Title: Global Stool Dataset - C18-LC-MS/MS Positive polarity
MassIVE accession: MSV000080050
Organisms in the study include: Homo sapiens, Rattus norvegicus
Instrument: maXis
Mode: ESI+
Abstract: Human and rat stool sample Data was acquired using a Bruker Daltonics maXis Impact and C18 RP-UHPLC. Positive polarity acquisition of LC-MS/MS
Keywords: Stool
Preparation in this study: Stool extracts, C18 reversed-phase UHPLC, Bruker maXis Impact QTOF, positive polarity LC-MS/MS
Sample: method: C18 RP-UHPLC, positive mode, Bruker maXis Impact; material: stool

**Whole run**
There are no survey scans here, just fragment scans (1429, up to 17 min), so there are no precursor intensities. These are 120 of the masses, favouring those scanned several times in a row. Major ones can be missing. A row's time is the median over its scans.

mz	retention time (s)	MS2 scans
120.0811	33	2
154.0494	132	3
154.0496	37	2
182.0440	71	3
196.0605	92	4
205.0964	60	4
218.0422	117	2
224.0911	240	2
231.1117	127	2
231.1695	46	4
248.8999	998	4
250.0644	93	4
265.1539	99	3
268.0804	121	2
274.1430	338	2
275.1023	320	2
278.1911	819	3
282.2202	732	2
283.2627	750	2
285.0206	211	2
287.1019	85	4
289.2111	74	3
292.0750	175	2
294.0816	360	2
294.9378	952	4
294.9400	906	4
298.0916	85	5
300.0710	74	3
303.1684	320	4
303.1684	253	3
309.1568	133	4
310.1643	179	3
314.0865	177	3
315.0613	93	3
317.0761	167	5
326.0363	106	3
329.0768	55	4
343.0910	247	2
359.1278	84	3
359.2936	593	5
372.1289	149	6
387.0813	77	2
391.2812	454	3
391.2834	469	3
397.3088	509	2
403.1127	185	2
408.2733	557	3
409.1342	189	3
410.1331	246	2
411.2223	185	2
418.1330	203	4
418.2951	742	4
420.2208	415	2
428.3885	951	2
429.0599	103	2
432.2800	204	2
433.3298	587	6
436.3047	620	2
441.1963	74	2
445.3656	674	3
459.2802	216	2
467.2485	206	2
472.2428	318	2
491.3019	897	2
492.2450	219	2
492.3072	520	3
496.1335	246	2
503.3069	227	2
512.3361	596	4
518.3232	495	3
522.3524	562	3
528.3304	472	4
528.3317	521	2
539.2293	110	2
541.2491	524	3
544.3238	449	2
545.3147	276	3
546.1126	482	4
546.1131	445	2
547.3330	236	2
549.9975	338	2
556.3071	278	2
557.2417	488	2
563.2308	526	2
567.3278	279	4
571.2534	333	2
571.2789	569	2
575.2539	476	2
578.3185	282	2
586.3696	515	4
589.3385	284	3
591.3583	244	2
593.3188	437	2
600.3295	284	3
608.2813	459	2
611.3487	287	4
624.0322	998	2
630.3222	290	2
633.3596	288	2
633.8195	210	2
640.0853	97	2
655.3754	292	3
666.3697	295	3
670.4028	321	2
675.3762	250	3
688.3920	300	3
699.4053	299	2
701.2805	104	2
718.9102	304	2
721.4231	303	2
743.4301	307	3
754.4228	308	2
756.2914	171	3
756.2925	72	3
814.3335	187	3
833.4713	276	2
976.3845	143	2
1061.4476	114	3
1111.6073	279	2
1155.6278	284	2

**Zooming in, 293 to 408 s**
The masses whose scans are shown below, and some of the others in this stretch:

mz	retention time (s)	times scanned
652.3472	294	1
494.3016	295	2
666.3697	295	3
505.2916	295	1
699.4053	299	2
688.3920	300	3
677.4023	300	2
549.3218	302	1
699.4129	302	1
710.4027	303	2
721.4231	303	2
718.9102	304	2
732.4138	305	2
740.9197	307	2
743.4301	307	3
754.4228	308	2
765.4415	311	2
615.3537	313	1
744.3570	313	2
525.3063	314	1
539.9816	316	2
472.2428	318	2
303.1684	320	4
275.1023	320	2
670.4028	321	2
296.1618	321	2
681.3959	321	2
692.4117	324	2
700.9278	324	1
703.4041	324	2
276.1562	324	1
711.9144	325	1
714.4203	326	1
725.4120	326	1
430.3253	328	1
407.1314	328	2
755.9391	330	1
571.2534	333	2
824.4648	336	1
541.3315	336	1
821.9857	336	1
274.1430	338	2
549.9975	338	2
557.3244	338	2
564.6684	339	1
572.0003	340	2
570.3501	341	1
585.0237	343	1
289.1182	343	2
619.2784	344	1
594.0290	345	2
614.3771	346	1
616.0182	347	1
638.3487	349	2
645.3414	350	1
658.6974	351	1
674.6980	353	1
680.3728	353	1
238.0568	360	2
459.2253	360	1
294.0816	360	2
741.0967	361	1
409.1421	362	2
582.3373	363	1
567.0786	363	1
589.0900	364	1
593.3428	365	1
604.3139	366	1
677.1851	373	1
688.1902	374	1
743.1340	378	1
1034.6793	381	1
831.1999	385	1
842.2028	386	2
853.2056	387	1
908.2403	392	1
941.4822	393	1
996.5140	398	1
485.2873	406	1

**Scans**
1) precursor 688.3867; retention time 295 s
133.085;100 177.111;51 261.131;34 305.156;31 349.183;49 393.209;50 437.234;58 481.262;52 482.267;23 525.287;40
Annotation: Ranked ion formulas (unconfirmed): C34H58NO13+, score 0.18.

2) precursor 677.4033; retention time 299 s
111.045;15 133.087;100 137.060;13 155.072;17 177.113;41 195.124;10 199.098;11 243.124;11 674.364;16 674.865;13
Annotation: No confident match or formula.

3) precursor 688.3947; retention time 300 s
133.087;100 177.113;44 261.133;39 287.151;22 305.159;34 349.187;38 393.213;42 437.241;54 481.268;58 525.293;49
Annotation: Ranked ion formulas (unconfirmed): C38H59NO8P+, score 0.09.

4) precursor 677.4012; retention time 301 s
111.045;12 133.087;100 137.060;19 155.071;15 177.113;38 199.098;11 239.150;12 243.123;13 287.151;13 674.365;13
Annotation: Low-mass fragments fit 111.045 C6H7O2+.

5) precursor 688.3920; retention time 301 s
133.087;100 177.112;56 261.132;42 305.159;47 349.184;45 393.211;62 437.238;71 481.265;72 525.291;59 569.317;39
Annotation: Ranked ion formulas (unconfirmed): C34H58NO13+, score 0.08.

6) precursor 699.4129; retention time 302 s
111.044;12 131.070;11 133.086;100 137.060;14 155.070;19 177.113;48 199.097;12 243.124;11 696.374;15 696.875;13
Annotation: Ranked ion formulas (unconfirmed): C42H53F2N4O3+, score 0.32; C33H63O15+, score 0.15.

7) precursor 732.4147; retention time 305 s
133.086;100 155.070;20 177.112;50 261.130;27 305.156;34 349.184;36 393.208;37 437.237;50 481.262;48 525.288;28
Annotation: Ranked ion formulas (unconfirmed): C36H62NO14+, score 0.18.

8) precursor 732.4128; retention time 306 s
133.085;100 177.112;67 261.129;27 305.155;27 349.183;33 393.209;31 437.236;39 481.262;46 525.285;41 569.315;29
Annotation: Ranked ion formulas (unconfirmed): C36H62NO14+, score 0.15.

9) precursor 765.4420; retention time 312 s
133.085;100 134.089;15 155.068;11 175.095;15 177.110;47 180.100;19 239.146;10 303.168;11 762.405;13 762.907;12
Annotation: Unassigned.

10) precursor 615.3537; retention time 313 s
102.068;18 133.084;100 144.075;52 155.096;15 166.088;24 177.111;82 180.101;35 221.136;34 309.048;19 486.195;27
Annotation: Tentative composition C33H52NaO9+. Another ion of the same compound would help confirm this. Confidence 0.81.

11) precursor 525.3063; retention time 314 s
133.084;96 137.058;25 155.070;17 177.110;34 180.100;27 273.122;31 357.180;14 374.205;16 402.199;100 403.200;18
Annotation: Unknown.

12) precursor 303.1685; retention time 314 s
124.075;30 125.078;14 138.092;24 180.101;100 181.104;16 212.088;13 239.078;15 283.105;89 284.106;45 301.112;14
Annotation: Tentative composition C17H23N2O3+. A better scan would help confirm this. Much of the strong signal is not assigned to this ion.

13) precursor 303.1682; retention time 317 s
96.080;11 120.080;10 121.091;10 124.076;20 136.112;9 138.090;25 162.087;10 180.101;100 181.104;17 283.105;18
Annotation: Likely formula C17H22N2O3 ([M+H]+, ion C17H23N2O3+). A better scan would help confirm this. Confidence 0.79.
Assigned peaks:
- 96.080 = C6H10N+
- 120.080 = C8H10N+
- 124.076 = C7H10NO+
- 136.112 = C9H14N+
- 138.090 = C8H12NO+
- 180.101 = C10H14NO2+

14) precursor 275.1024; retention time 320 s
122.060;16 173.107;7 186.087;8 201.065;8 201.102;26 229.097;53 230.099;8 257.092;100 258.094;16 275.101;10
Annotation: Likely formula C14H14N2O4 ([M+H]+, ion C14H15N2O4+). Confidence 0.96. Likely class: Pyridines and derivatives.
Assigned peaks:
- 122.060 = C7H8NO+
- 173.107 = C11H13N2+
- 201.065 = C11H9N2O2+ loss of C3H6O2
- 201.102 = C12H13N2O+ loss of C2H2O3
- 229.097 = C13H13N2O2+ loss of CH2O2
- 257.092 = C14H13N2O3+ loss of H2O
- 275.101 = precursor

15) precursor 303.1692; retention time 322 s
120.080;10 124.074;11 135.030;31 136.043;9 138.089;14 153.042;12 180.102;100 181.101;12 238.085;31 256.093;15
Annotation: Likely formula C17H22N2O3 ([M+H]+, ion C17H23N2O3+). A better scan would help confirm this. Confidence 0.78.
Assigned peaks:
- 120.080 = C8H10N+
- 124.074 = C7H10NO+
- 138.089 = C8H12NO+
- 180.102 = C10H14NO2+
- 181.101 = C14H13+

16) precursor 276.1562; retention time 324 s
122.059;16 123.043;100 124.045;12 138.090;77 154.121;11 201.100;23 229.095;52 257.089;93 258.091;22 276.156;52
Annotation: Likely formula C16H21NO3 ([M+H]+, ion C16H22NO3+). A better scan would help confirm this. Confidence 0.74.
Assigned peaks:
- 122.059 = C7H8NO+
- 123.043 = C7H7O2+
- 138.090 = C8H12NO+
- 154.121 = C9H16NO+
- 276.156 = precursor

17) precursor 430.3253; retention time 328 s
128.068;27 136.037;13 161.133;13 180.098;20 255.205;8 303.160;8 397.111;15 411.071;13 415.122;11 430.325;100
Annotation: Tentative composition C27H44NO3+. A better scan would help confirm this.

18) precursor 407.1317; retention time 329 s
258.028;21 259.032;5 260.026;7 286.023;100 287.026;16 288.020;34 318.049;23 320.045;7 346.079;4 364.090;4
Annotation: Best structure, with high confidence: Amlodipine metabolite M9, CCOC(=O)c1c(COCCN)nc(C)c(C(=O)OC)c1-c1ccccc1Cl (C20H23ClN2O5, [M+H]+). Much of the strong signal is not assigned to this ion.

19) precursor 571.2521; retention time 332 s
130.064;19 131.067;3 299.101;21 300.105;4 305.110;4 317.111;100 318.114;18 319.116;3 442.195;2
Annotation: Likely formula C32H34N4O6 ([M+H]+, ion C32H35N4O6+). Confidence 0.81.
Assigned peaks:
- 130.064 = C9H8N+
- 299.101 = C16H15N2O4+
- 317.111 = C16H17N2O5+

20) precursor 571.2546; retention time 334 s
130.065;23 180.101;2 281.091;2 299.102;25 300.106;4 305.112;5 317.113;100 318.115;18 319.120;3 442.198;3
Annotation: Likely formula C32H34N4O6 ([M+H]+, ion C32H35N4O6+). Confidence 0.81.
Assigned peaks:
- 130.065 = C9H8N+
- 305.112 = C15H17N2O5+

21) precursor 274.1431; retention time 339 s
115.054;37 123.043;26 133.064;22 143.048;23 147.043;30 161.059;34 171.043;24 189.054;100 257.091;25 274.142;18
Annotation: The ion is C16H20NO3+. Confidence 1.00.
Assigned peaks:
- 115.054 = C9H7+
- 123.043 = C7H7O2+
- 133.064 = C9H9O+
- 143.048 = C10H7O+
- 147.043 = C9H7O2+
- 161.059 = C10H9O2+
- 171.043 = C11H7O2+
- 189.054 = C11H9O3+ loss of C5H11N
- 274.142 = precursor

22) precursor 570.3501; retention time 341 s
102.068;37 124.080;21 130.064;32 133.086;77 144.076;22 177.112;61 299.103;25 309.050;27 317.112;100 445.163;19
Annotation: Tentative composition C30H49N3NaO6+. Another ion of the same compound would help confirm this. Confidence 0.64.
Assigned peaks:
- 130.064 = C9H8N+
- 144.076 = C5H10N3O2+

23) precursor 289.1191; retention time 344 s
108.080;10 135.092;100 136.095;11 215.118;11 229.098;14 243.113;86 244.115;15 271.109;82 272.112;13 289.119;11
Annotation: Likely formula C15H16N2O4 ([M+H]+, ion C15H17N2O4+). Confidence 0.97. Likely class: Organooxygen compounds.
Assigned peaks:
- 108.080 = C7H10N+
- 135.092 = C8H11N2+
- 215.118 = C13H15N2O+ loss of C2H2O3
- 229.098 = C13H13N2O2+ loss of C2H4O2
- 243.113 = C14H15N2O2+ loss of CH2O2
- 271.109 = C15H15N2O3+ loss of H2O
- 289.119 = precursor

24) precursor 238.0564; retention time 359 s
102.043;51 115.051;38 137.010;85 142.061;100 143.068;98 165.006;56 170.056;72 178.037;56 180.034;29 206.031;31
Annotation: Mass differences fit CH4O to 206.031.

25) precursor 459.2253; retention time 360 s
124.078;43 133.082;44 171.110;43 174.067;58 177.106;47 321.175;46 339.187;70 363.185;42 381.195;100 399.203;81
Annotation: Mass differences fit C2H4O2 to 399.203.

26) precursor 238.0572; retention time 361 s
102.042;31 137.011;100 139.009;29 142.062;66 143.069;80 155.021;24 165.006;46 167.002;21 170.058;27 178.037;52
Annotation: Mass differences fit C2H4O2 to 178.037.

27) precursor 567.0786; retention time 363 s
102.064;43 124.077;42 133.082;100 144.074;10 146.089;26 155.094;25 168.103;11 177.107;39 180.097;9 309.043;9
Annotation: Low-mass fragments fit 124.077 C7H10NO+, 102.064 C3H8N3O+.

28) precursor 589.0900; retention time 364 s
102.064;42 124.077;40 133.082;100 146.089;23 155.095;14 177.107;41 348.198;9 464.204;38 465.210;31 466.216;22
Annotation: Low-mass fragments fit 124.077 C7H10NO+, 102.064 C3H8N3O+.

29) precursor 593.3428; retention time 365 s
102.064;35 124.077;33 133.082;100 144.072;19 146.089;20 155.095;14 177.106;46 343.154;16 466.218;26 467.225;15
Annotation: Low-mass fragments fit 124.077 C7H10NO+, 102.064 C3H8N3O+.

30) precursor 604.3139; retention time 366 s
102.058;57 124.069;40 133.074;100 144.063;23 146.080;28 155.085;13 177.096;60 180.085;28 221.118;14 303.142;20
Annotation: Tentative composition C33H42N5O6+. Another ion of the same compound would help confirm this. Confidence 0.82.
Assigned peaks:
- 133.074 = C8H9N2+
- 146.080 = C6H12NO3+
- 155.085 = C12H11+
- 177.096 = C5H13N4O3+
- 180.085 = C6H14NO5+
- 303.142 = C15H19N4O3+

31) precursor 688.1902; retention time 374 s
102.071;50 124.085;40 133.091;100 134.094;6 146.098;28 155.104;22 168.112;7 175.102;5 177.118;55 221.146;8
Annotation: Ranked ion formulas (unconfirmed): C33H33F3N3O8S+, score 0.32.

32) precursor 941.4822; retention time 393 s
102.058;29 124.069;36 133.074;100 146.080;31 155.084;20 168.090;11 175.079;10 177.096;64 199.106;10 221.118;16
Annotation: Tentative composition C48H77O14S2+. A better scan would help confirm this. Much of the strong signal is not assigned to this ion.

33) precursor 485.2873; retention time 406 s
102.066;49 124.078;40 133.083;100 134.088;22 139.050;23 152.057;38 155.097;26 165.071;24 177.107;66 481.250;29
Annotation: Tentative composition C27H42NaO6+. Another ion of the same compound would help confirm this.

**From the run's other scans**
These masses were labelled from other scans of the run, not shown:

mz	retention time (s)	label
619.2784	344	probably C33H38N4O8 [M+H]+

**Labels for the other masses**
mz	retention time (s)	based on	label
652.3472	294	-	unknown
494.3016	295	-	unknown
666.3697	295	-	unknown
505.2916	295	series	probably an ethoxylated polymer, in a series 44.026 Da apart in neutral mass
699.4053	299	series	probably an ethoxylated polymer, in a series 44.026 Da apart in neutral mass
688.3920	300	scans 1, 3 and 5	unknown
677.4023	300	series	probably an ethoxylated polymer, in a series 44.026 Da apart in neutral mass
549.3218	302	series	probably an ethoxylated polymer, in a series 44.026 Da apart in neutral mass
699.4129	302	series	probably an ethoxylated polymer, in a series 44.026 Da apart in neutral mass
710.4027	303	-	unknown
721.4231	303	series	probably an ethoxylated polymer, in a series 44.026 Da apart in neutral mass
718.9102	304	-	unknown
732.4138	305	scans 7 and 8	unknown
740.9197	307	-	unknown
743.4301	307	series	probably an ethoxylated polymer, in a series 44.026 Da apart in neutral mass
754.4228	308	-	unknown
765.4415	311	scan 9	unknown
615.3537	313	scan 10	tentatively C33H52NaO9+, in a PEG-type series, so probably a contaminant
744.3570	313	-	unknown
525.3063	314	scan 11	unknown
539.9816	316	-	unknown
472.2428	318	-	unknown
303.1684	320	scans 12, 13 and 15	probably C17H22N2O3 [M+H]+
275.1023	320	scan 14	probably C14H14N2O4 [M+H]+
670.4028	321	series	probably an ethoxylated polymer, in a series 44.026 Da apart in neutral mass
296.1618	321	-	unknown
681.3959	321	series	probably an ethoxylated polymer, in a series 44.026 Da apart in neutral mass
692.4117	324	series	probably an ethoxylated polymer, in a series 44.026 Da apart in neutral mass
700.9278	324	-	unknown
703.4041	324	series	probably an ethoxylated polymer, in a series 44.026 Da apart in neutral mass
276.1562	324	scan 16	probably C16H21NO3 [M+H]+
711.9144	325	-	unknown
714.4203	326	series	probably an ethoxylated polymer, in a series 44.026 Da apart in neutral mass
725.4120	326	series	probably an ethoxylated polymer, in a series 44.026 Da apart in neutral mass
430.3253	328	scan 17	tentatively C27H44NO3+
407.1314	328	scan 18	likely Amlodipine metabolite M9, C20H23ClN2O5 [M+H]+ (the spectrum may be mixed)
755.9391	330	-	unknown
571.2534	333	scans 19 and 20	probably C32H34N4O6 [M+H]+
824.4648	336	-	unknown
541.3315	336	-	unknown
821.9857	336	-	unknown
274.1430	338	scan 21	C16H20NO3+
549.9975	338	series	probably an ethoxylated polymer, in a series 44.026 Da apart in neutral mass
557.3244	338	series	probably an ethoxylated polymer, in a series 44.026 Da apart in neutral mass
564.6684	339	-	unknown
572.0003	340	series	probably an ethoxylated polymer, in a series 44.026 Da apart in neutral mass
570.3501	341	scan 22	tentatively C30H49N3NaO6+
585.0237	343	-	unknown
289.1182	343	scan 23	probably C15H16N2O4 [M+H]+
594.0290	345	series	probably an ethoxylated polymer, in a series 44.026 Da apart in neutral mass
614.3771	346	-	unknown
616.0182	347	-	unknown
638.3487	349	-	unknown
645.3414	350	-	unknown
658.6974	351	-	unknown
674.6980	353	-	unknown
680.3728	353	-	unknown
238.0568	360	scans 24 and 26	unknown
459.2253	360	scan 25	unknown
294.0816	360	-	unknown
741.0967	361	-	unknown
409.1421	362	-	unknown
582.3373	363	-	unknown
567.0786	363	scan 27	unknown
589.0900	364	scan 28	unknown
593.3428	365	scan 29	unknown
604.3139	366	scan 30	tentatively C33H42N5O6+
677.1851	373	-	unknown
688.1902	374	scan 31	unknown
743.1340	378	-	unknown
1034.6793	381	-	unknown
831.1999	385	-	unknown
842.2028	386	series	probably an ethoxylated polymer, in a series 44.026 Da apart in neutral mass
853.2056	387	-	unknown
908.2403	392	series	probably an ethoxylated polymer, in a series 44.026 Da apart in neutral mass
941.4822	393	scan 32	tentatively C48H77O14S2+ (the spectrum may be mixed), in a PEG-type series, so probably a contaminant
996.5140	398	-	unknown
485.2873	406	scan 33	tentatively C27H42NaO6+